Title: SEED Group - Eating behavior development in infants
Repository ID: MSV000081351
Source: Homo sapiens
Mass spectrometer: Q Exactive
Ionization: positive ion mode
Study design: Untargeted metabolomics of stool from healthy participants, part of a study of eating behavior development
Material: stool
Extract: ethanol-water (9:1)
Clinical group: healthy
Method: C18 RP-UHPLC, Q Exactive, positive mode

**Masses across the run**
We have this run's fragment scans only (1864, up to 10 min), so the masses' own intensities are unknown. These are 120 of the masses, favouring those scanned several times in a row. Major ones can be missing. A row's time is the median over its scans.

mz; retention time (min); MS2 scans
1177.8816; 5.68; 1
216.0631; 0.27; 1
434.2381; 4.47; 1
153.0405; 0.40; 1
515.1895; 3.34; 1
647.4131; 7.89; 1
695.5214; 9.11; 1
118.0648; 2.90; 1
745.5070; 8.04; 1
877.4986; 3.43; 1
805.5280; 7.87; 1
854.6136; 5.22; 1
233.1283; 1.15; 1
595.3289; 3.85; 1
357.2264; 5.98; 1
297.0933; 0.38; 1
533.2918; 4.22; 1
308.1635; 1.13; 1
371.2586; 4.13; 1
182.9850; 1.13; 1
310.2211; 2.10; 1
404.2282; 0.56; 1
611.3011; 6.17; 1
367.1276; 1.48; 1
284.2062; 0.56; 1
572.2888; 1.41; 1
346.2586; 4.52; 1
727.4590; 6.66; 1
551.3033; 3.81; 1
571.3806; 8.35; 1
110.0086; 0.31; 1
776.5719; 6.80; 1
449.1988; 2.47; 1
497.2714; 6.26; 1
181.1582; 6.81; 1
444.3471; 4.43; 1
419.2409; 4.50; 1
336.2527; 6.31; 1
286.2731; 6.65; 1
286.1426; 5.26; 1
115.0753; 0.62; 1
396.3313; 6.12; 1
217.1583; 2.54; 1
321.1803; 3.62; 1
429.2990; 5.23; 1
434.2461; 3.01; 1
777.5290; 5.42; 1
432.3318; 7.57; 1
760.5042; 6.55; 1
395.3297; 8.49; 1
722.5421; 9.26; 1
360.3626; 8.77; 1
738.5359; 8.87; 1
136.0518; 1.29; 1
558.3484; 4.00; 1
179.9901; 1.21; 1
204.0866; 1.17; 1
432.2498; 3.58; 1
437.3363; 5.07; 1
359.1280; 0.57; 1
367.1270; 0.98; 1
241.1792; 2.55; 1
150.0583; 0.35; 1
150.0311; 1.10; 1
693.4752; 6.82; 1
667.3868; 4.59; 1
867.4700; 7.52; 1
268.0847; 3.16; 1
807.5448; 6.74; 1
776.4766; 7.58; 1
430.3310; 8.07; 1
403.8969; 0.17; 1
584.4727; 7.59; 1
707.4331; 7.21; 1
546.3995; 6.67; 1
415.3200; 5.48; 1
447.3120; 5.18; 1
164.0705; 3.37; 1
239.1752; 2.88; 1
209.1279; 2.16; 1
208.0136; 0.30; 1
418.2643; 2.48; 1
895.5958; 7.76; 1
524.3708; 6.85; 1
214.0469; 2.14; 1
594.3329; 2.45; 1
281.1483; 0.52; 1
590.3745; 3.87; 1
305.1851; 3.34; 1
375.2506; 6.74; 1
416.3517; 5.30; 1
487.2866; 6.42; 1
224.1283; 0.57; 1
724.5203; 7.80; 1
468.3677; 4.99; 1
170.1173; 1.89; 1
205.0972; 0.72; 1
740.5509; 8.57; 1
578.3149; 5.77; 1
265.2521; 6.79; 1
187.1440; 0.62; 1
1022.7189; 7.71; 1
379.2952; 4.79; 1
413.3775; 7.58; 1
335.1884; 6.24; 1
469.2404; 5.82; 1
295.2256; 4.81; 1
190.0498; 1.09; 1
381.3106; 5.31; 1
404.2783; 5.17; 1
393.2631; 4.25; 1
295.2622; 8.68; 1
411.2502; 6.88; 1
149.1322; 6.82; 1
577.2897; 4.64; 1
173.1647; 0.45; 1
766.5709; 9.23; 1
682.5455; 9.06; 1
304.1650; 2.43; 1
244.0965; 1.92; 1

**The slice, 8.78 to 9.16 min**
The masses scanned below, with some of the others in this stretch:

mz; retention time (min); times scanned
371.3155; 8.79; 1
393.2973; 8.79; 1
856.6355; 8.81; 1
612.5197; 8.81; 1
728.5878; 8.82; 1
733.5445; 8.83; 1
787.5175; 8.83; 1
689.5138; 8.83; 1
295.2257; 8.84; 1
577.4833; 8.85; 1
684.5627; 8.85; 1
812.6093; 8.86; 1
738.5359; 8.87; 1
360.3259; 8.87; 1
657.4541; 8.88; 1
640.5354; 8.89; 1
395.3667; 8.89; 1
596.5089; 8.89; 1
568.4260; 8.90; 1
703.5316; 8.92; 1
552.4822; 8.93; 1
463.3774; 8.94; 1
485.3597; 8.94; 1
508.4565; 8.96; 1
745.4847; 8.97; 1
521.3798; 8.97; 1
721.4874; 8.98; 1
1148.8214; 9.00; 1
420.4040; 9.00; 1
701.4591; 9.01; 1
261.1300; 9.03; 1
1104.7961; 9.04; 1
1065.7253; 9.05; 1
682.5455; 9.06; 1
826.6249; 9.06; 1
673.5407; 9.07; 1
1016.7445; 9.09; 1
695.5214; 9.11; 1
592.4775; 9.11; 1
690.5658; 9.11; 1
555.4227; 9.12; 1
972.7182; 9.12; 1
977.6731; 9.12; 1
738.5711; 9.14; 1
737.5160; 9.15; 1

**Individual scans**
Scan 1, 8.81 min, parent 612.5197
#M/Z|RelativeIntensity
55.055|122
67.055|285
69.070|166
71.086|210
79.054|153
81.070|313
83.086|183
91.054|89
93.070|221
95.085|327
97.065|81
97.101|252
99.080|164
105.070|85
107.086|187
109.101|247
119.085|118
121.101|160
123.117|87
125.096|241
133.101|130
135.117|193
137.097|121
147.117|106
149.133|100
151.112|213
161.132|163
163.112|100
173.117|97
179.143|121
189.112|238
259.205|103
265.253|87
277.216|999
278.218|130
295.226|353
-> Tentatively the lipid FA 36:3;O4 (C36H66O6, [M+NH4]+). A better scan would help confirm this.
Fragment ions:
  55.055 C4H7+
  67.055 C5H7+
  69.070 C5H9+
  71.086 C5H11+
  79.054 C6H7+
  81.070 C6H9+
  83.086 C6H11+
  91.054 C7H7+
  93.070 C7H9+
  95.085 C7H11+
  97.065 C6H9O+
  97.101 C7H13+
  99.080 C6H11O+
  105.070 C8H9+
  107.086 C8H11+
  109.101 C8H13+
  119.085 C9H11+
  121.101 C9H13+
  123.117 C9H15+
  125.096 C8H13O+
  133.101 C10H13+
  135.117 C10H15+
  137.097 C9H13O+
  147.117 C11H15+
  149.133 C11H17+
  151.112 C10H15O+
  161.132 C12H17+
  163.112 C11H15O+
  173.117 C9H17O3+
  179.143 C12H19O+
  189.112 C9H17O4+
  259.205 C18H27O+
  265.253 C18H33O+
  277.216 C18H29O2+
  295.226 C18H31O3+

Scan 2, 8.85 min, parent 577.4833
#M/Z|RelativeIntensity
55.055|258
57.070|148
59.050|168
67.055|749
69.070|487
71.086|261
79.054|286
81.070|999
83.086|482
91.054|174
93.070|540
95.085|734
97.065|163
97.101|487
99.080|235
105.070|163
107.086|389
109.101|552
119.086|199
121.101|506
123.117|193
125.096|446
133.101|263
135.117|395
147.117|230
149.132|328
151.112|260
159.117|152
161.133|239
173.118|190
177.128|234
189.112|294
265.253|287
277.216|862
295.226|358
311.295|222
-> Comes out with scan 1, and the two masses fit one molecule, C36H66O6, as [M+NH4]+ there and [M+H-H2O]+ here. The ion is then C36H65O5+.
Fragment ions:
  55.055 C4H7+
  57.070 C4H9+
  59.050 C3H7O+
  67.055 C5H7+
  69.070 C5H9+
  71.086 C5H11+
  79.054 C6H7+
  81.070 C6H9+
  83.086 C6H11+
  91.054 C7H7+
  93.070 C7H9+
  95.085 C7H11+
  97.065 C6H9O+
  97.101 C7H13+
  99.080 C6H11O+
  105.070 C8H9+
  107.086 C8H11+
  109.101 C8H13+
  119.086 C9H11+
  121.101 C9H13+
  123.117 C9H15+
  125.096 C8H13O+
  133.101 C10H13+
  135.117 C10H15+
  147.117 C11H15+
  149.132 C11H17+
  151.112 C10H15O+
  159.117 C12H15+
  161.133 C12H17+
  173.118 C9H17O3+
  177.128 C12H17O+
  189.112 C9H17O4+
  265.253 C18H33O+
  277.216 C18H29O2+
  295.226 C18H31O3+
  311.295 C20H39O2+

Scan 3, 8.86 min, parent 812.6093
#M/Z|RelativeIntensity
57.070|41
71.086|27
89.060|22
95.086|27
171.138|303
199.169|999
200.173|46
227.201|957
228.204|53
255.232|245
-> Likely formula C42H82O13 ([M+NH4]+, ion C42H86NO13+).
Fragment ions:
  57.070 C4H9+
  171.138 C10H19O2+
  199.169 C12H23O2+
  227.201 C14H27O2+
  255.232 C16H31O2+
Structure candidates for C42H82O13 [M+NH4]+, most likely first:
  CCCCCCCCCCCC(=O)OCCOCCOCCOCCOCCOCCOCCOCCOCCOCCOC(=O)CCCCCCCCC (32%)
  CCCCCCCCCCCCCC(=O)OCCOCCOCCOCCOCCOCCOCCOCCOCCOCCOC(=O)CCCCCCC (in silico) (9%)
  something else (59%)

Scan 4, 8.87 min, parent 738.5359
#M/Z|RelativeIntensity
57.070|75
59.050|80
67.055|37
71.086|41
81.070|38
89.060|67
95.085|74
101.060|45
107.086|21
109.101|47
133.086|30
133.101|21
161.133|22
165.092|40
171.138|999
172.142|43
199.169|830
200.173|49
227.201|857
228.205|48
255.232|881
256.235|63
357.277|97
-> Ion formula probably C38H76NO12+.
Fragment ions:
  57.070 C4H9+
  59.050 C3H7O+
  71.086 C5H11+
  89.060 C4H9O2+
  95.085 C7H11+
  101.060 C5H9O2+
  109.101 C8H13+
  171.138 C10H19O2+
  199.169 C12H23O2+
  227.201 C14H27O2+
  255.232 C16H31O2+
  357.277 C24H37O2+

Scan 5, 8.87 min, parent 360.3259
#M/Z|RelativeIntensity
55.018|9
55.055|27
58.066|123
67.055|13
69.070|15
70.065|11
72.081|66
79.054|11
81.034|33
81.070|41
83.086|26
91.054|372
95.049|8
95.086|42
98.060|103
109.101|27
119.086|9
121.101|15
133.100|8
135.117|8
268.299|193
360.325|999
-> Tentatively the lipid FA 20:3 amide of pyrrolidine (C24H41NO, [M+H]+). A better scan would help confirm this.
Fragment ions:
  55.055 C4H7+
  58.066 C3H8N+
  72.081 C4H10N+
  81.034 C5H5O+
  81.070 C6H9+
  83.086 C6H11+
  91.054 C7H7+
  95.086 C7H11+
  98.060 C5H8NO+
  109.101 C8H13+
  268.299 C18H38N+ (loss of C6H4O)
  360.325 precursor

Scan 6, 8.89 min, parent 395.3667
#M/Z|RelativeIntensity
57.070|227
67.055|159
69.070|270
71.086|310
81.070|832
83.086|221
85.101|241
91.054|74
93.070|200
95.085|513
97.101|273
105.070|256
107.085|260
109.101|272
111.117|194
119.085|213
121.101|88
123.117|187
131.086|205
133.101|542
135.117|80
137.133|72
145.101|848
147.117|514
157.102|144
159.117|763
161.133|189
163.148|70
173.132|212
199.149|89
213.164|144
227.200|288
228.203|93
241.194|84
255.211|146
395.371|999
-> Candidate ion formulas, none certain: C29H47+, score 0.86. If C29H47+: assigned ions: 255.211 C19H27+, 241.194 C18H25+, 213.164 C16H21+, 199.149 C15H19+, 173.132 C13H17+, 163.148 C12H19+, 161.133 C12H17+, 159.117 C12H15+, 157.102 C12H13+, 147.117 C11H15+, 145.101 C11H13+, 137.133 C10H17+, 135.117 C10H15+, 133.101 C10H13+, 131.086 C10H11+, 123.117 C9H15+, 121.101 C9H13+, 119.085 C9H11+, 111.117 C8H15+, 109.101 C8H13+, 107.085 C8H11+, 105.070 C8H9+, 97.101 C7H13+, 95.085 C7H11+, 93.070 C7H9+, 91.054 C7H7+, 85.101 C6H13+, 83.086 C6H11+, 81.070 C6H9+, 71.086 C5H11+, 69.070 C5H9+, 67.055 C5H7+, 57.070 C4H9+.

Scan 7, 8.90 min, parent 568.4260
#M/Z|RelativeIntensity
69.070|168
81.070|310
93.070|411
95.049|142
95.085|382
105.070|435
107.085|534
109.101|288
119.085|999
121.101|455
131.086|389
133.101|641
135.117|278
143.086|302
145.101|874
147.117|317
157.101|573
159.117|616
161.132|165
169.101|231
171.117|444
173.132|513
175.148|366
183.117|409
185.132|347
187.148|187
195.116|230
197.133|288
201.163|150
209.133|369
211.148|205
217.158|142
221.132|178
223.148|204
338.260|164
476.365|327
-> Fragments with one fitting formula: 173.132 C13H17+, 171.117 C13H15+, 169.101 C13H13+, 161.132 C12H17+, 159.117 C12H15+, 157.101 C12H13+, 147.117 C11H15+, 145.101 C11H13+, 143.086 C11H11+, 135.117 C10H15+, 133.101 C10H13+, 131.086 C10H11+, 121.101 C9H13+, 119.085 C9H11+, 109.101 C8H13+, 107.085 C8H11+, 105.070 C8H9+, 95.085 C7H11+, 95.049 C6H7O+, 93.070 C7H9+, 81.070 C6H9+, 69.070 C5H9+. Candidate ion formulas, none certain: C36H59NO2P+, score 0.11.

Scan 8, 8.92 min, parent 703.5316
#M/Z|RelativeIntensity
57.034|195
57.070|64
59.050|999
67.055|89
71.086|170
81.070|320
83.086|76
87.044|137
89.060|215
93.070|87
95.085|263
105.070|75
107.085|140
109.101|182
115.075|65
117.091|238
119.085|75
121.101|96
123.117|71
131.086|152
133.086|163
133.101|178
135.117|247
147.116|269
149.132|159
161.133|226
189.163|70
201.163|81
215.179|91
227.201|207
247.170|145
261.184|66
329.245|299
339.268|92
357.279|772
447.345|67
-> Ion formula probably C37H76NaO10+. This ion alone may not settle the call.
Fragment ions:
  57.034 C3H5O+
  57.070 C4H9+
  59.050 C3H7O+
  67.055 C5H7+
  71.086 C5H11+
  81.070 C6H9+
  83.086 C6H11+
  87.044 C4H7O2+
  93.070 C7H9+
  95.085 C7H11+
  105.070 C8H9+
  107.085 C8H11+
  109.101 C8H13+
  115.075 C6H11O2+
  117.091 C6H13O2+
  119.085 C9H11+
  121.101 C9H13+
  123.117 C9H15+
  131.086 C10H11+
  133.101 C10H13+
  135.117 C10H15+
  147.116 C11H15+
  149.132 C11H17+
  161.133 C12H17+
  189.163 C14H21+
  201.163 C15H21+
  215.179 C16H23+
  227.201 C14H27O2+
  247.170 C16H23O2+
  261.184 C17H25O2+
  339.268 C24H35O+
  357.279 C24H37O2+

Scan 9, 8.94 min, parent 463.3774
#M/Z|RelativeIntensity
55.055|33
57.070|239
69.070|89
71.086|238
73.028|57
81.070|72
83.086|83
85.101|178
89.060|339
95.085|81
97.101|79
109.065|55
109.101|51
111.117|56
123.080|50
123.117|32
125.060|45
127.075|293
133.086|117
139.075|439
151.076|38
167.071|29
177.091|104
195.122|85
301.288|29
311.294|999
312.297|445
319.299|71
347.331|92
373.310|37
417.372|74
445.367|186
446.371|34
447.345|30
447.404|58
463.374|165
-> Likely formula C29H50O4 ([M+H]+, ion C29H51O4+).
Fragment ions:
  57.070 C4H9+
  69.070 C5H9+
  71.086 C5H11+
  73.028 C3H5O2+
  81.070 C6H9+
  83.086 C6H11+
  85.101 C6H13+
  95.085 C7H11+
  97.101 C7H13+
  109.065 C7H9O+
  109.101 C8H13+
  111.117 C8H15+
  123.080 C8H11O+
  125.060 C7H9O2+
  127.075 C7H11O2+
  139.075 C8H11O2+
  177.091 C11H13O2+
  311.294 C20H39O2+
  319.299 C22H39O+
  347.331 C24H43O+
  417.372 C28H49O2+ (loss of CH2O2)
  445.367 C29H49O3+ (loss of H2O)
  463.374 precursor

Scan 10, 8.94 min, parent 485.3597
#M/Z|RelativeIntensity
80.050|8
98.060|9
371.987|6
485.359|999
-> Elutes with scan 9, and the two masses fit one molecule, C29H50O4, as [M+H]+ there and [M+Na]+ here. That would make the ion C29H50NaO4+.

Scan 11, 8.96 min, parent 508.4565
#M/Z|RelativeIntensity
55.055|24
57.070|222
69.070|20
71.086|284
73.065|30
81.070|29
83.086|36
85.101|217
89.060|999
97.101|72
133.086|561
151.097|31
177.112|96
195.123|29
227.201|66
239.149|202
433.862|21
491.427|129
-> Likely formula C28H58O6 ([M+NH4]+, ion C28H62NO6+).
Fragment ions:
  57.070 C4H9+
  71.086 C5H11+
  85.101 C6H13+
  97.101 C7H13+
  227.201 C14H27O2+
  239.149 C10H23O6+
Structure candidates for C28H58O6 [M+NH4]+, most likely first:
  2-[2-[2-[2-(2-octadecoxyethoxy)ethoxy]ethoxy]ethoxy]ethanol, CCCCCCCCCCCCCCCCCCOCCOCCOCCOCCOCCO (49%)
  something else (51%)

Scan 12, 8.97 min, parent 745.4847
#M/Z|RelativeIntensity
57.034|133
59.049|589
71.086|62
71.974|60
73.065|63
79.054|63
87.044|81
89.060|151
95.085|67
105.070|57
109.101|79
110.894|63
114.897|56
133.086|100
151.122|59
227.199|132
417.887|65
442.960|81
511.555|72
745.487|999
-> Likely formula C38H74O11 ([M+K]+, ion C38H74KO11+). This ion alone may not settle the call.
Fragment ions:
  57.034 C3H5O+
  59.049 C3H7O+
  71.086 C5H11+
  73.065 C4H9O+
  79.054 C6H7+
  87.044 C4H7O2+
  95.085 C7H11+
  105.070 C8H9+
  109.101 C8H13+
  745.487 precursor

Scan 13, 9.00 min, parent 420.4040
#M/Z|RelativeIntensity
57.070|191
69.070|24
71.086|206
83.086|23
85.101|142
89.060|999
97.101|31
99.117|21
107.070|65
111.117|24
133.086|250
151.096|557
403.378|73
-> Likely formula C24H50O4 ([M+NH4]+, ion C24H54NO4+).
Fragment ions:
  57.070 C4H9+
  71.086 C5H11+
  85.101 C6H13+
  107.070 C4H11O3+
  151.096 C6H15O4+
  403.378 C24H51O4+ (loss of NH3)
Structure candidates for C24H50O4 [M+NH4]+, most likely first:
  2-[2-(2-octadecoxyethoxy)ethoxy]ethanol, CCCCCCCCCCCCCCCCCCOCCOCCOCCO (46%)
  CC(C)CCCCCCCCCCCCCCCOCCOCCOCCO (in silico) (6%)
  something else (48%)

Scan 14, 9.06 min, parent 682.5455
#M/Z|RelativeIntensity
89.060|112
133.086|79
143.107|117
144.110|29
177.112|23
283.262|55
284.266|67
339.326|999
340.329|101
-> Likely formula C36H72O10 ([M+NH4]+, ion C36H76NO10+).
Fragment ions:
  143.107 C8H15O2+
  283.262 C18H35O2+
  339.326 C22H43O2+
Structure candidates for C36H72O10 [M+NH4]+, most likely first:
  CCCCCCCCCCCCCCCCCCCC(=O)OCCOCCOCCOCCOCCOCCOCCOCCO (in silico) (20%)
  CCCCCCCCC=CCCCCCCCCOCCOCCOCCOCCOCCOCCOCCOCCOCCO (4%)
  something else (76%)

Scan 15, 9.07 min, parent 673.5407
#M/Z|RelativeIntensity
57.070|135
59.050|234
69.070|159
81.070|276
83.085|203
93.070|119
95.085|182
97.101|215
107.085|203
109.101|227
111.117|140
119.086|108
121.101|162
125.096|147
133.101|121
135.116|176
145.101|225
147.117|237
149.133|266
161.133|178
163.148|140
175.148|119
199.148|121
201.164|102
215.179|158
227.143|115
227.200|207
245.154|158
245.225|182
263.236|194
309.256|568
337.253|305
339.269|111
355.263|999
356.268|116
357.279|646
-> Tentatively CCCCCCCCC=CCCCCCCCC(=O)OC1CCC2(C)C(C1)CC(O)C1C2CC(O)C2(C)C(C(C)CCC(=O)O)CCC12 or a related isomer (C42H72O6, [M+H]+).
Fragment ions:
  57.070 C4H9+
  59.050 C3H7O+
  69.070 C5H9+
  81.070 C6H9+
  83.085 C6H11+
  93.070 C7H9+
  95.085 C7H11+
  97.101 C7H13+
  107.085 C8H11+
  109.101 C8H13+
  111.117 C8H15+
  119.086 C9H11+
  121.101 C9H13+
  125.096 C8H13O+
  133.101 C10H13+
  135.116 C10H15+
  145.101 C11H13+
  147.117 C11H15+
  149.133 C11H17+
  161.133 C12H17+
  163.148 C12H19+
  175.148 C13H19+
  199.148 C15H19+
  201.164 C15H21+
  215.179 C16H23+
  227.143 C16H19O+
  227.200 C14H27O2+
  245.154 C16H21O2+
  245.225 C18H29+
  263.236 C18H31O+
  309.256 C23H33+
  337.253 C24H33O+
  339.269 C24H35O+
  355.263 C24H35O2+
  357.279 C24H37O2+

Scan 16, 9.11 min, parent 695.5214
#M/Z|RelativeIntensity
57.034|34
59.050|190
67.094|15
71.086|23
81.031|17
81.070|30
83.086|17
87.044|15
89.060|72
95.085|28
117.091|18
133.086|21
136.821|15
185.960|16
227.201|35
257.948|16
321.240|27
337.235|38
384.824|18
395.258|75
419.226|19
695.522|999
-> Comes out with scan 15, and together they fit one molecule, C42H72O6, as [M+H]+ there and [M+Na]+ here. That would make the ion C42H72NaO6+.
Fragment ions:
  57.034 C3H5O+
  59.050 C3H7O+
  71.086 C5H11+
  81.031 C3H6NaO+
  81.070 C6H9+
  83.086 C6H11+
  87.044 C4H7O2+
  95.085 C7H11+
  117.091 C6H13O2+
  227.201 C14H27O2+
  321.240 C18H34NaO3+
  337.235 C18H34NaO4+
  695.522 precursor

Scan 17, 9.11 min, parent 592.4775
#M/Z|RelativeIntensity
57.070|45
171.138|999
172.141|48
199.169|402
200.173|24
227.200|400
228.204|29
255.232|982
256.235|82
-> Likely formula C32H62O8 ([M+NH4]+, ion C32H66NO8+).
Fragment ions:
  57.070 C4H9+
  171.138 C10H19O2+
  199.169 C12H23O2+
  227.200 C14H27O2+
  255.232 C16H31O2+
Structure candidates for C32H62O8 [M+NH4]+, most likely first:
  CCCCCCCCCCCCCC(=O)OCCOCCOCCOCCOCCOC(=O)CCCCCCC (in silico) (20%)
  CCCCCCCCCCCC(=O)OCCOCCOCCOCCOCCOC(=O)CCCCCCCCC (4%)
  something else (76%)

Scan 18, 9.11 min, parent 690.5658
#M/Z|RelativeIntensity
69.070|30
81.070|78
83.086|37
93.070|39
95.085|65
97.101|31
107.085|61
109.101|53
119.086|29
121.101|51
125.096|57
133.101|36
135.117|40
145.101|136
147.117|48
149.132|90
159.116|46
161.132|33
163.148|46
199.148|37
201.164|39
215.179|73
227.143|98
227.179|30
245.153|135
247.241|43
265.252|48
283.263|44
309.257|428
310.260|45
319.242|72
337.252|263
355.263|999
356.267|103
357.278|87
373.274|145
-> Elutes with scan 15, and together they fit one molecule, C42H72O6, as [M+H]+ there and [M+NH4]+ here. The ion is then C42H76NO6+.
Fragment ions:
  81.070 C6H9+
  95.085 C7H11+
  107.085 C8H11+
  109.101 C8H13+
  121.101 C9H13+
  125.096 C8H13O+
  145.101 C11H13+
  147.117 C11H15+
  149.132 C11H17+
  159.116 C12H15+
  163.148 C12H19+
  215.179 C16H23+
  227.143 C16H19O+
  245.153 C16H21O2+
  247.241 C18H31+
  265.252 C18H33O+
  283.263 C18H35O2+
  309.257 C23H33+
  319.242 C24H31+
  337.252 C24H33O+
  355.263 C24H35O2+
  357.278 C24H37O2+
  373.274 C24H37O3+
Structure candidates for C42H72O6 [M+NH4]+, most likely first:
  CCCCCCCCC=CCCCCCCCC(=O)OC1CCC2(C)C(C1)CC(O)C1C2CC(O)C2(C)C(C(C)CCC(=O)O)CCC12 (12%)
  CCCCCCC(O)CCCCCCCCCCC(=O)OC1CCC2(C)C(CCC3C2CC(=O)C2(C)C(C(C)CCC(=O)O)CCC32)C1 (in silico) (5%)
  something else (83%)

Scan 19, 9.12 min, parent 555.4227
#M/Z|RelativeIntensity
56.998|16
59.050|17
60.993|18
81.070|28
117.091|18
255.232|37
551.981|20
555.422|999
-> Likely formula C30H60O7 ([M+Na]+, ion C30H60NaO7+). This ion alone may not settle the call.
Fragment ions:
  59.050 C3H7O+
  60.993 CHO3+
  81.070 C6H9+
  117.091 C6H13O2+
  255.232 C16H31O2+
  555.422 precursor

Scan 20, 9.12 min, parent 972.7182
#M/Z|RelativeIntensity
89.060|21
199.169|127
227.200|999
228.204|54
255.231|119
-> Likely formula C50H98O16 ([M+NH4]+, ion C50H102NO16+).
Fragment ions:
  199.169 C12H23O2+
  227.200 C14H27O2+
  255.231 C16H31O2+

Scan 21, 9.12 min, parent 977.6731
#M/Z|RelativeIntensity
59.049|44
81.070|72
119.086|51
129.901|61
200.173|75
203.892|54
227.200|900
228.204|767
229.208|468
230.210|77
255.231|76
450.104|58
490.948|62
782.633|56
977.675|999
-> Appears at about the same time as scan 20, and the two masses fit one molecule, C50H98O16, as [M+NH4]+ there and [M+Na]+ here. Tentatively CCCCCCCCCCCC(=O)OCCOCCOCCOCCOCCOCCOCCOCCOCCOCCOCCOCCOCCOC(=O)CCCCCCCCCCC or a related isomer (C50H98O16, [M+Na]+).

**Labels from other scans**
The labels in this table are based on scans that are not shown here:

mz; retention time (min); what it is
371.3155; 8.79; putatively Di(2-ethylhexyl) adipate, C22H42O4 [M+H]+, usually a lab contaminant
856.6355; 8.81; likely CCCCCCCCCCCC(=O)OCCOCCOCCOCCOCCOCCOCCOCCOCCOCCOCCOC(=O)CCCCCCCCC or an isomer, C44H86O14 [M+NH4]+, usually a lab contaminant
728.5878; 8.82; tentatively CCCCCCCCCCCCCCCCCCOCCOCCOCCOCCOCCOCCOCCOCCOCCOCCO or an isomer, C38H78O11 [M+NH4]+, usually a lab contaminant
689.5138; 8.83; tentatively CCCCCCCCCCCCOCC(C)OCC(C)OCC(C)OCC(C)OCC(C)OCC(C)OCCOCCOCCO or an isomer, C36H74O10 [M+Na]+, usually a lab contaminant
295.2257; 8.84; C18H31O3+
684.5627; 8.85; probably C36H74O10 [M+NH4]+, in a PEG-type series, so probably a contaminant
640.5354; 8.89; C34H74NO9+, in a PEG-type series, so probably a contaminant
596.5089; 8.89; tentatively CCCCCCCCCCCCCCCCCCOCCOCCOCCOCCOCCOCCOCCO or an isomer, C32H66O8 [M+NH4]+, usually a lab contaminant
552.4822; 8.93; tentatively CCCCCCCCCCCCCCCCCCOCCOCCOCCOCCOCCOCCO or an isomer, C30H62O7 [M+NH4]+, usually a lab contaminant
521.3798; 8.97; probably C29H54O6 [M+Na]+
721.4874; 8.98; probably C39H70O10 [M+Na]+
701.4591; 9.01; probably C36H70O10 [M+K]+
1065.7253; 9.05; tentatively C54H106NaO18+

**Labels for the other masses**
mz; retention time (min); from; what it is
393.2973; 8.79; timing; probably [M+Na]+ of the molecule that gives 371.3155 (putatively Di(2-ethylhexyl) adipate), usually a lab contaminant
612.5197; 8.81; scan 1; tentatively FA 36:3;O4, C36H66O6 [M+NH4]+
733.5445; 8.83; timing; probably [M+Na]+ of the molecule that gives 728.5878 (C38H78O11), usually a lab contaminant
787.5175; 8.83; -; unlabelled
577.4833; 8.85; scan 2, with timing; probably [M+H-H2O]+ of the molecule that gives 612.5197 (tentatively FA 36:3;O4)
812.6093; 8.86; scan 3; probably C42H82O13 [M+NH4]+
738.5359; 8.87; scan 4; tentatively C38H76NO12+
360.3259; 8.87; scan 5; tentatively FA 20:3 amide of pyrrolidine, C24H41NO [M+H]+
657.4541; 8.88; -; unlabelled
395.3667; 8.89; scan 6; unlabelled
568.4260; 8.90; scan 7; unlabelled
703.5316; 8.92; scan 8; tentatively C37H76NaO10+
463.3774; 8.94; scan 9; probably C29H50O4 [M+H]+
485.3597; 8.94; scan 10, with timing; probably [M+Na]+ of the molecule that gives 463.3774 (C29H50O4)
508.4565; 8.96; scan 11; probably C28H58O6 [M+NH4]+, in a PEG-type series, so probably a contaminant
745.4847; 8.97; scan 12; probably C38H74O11 [M+K]+
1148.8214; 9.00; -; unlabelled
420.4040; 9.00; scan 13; probably C24H50O4 [M+NH4]+
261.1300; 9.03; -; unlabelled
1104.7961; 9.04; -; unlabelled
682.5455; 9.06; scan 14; probably C36H72O10 [M+NH4]+
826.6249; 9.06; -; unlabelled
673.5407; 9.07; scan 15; tentatively CCCCCCCCC=CCCCCCCCC(=O)OC1CCC2(C)C(C1)CC(O)C1C2CC(O)C2(C)C(C(C)CCC(=O)O)CCC12 or an isomer, C42H72O6 [M+H]+
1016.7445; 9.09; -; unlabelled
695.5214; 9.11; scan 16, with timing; probably [M+Na]+ of the molecule that gives 673.5407 (C42H72O6)
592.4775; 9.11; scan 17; probably C32H62O8 [M+NH4]+
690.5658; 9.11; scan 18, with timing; probably [M+NH4]+ of the molecule that gives 673.5407 (C42H72O6)
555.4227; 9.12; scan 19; probably C30H60O7 [M+Na]+
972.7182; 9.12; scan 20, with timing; probably [M+NH4]+ of the molecule that gives 977.6731 (C50H98O16), usually a lab contaminant
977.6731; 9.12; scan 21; tentatively CCCCCCCCCCCC(=O)OCCOCCOCCOCCOCCOCCOCCOCCOCCOCCOCCOCCOCCOC(=O)CCCCCCCCCCC or an isomer, C50H98O16 [M+Na]+, usually a lab contaminant
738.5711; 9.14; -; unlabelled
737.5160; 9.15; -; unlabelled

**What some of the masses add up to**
- At 8.79 min, 2 masses probably come from one molecule, putatively Di(2-ethylhexyl) adipate (C22H42O4), usually a lab contaminant: 371.3155 [M+H]+ and 393.2973 [M+Na]+.
- At 8.81 min, 2 masses probably come from one molecule, tentatively FA 36:3;O4 (C36H66O6): 612.5197 [M+NH4]+ and 577.4833 [M+H-H2O]+.
- At 8.82 min, 2 masses probably come from one molecule, tentatively CCCCCCCCCCCCCCCCCCOCCOCCOCCOCCOCCOCCOCCOCCOCCOCCO or an isomer (C38H78O11), usually a lab contaminant: 728.5878 [M+NH4]+ and 733.5445 [M+Na]+.
- At 8.94 min, 2 masses probably come from one molecule, C29H50O4: 463.3774 [M+H]+ and 485.3597 [M+Na]+.
- At 9.07 min, 3 masses probably come from one molecule, tentatively CCCCCCCCC=CCCCCCCCC(=O)OC1CCC2(C)C(C1)CC(O)C1C2CC(O)C2(C)C(C(C)CCC(=O)O)CCC12 or an isomer (C42H72O6): 673.5407 [M+H]+, 695.5214 [M+Na]+ and 690.5658 [M+NH4]+.
- At 9.12 min, 2 masses probably come from one molecule, tentatively CCCCCCCCCCCC(=O)OCCOCCOCCOCCOCCOCCOCCOCCOCCOCCOCCOCCOCCOC(=O)CCCCCCCCCCC or an isomer (C50H98O16), usually a lab contaminant: 977.6731 [M+Na]+ and 972.7182 [M+NH4]+.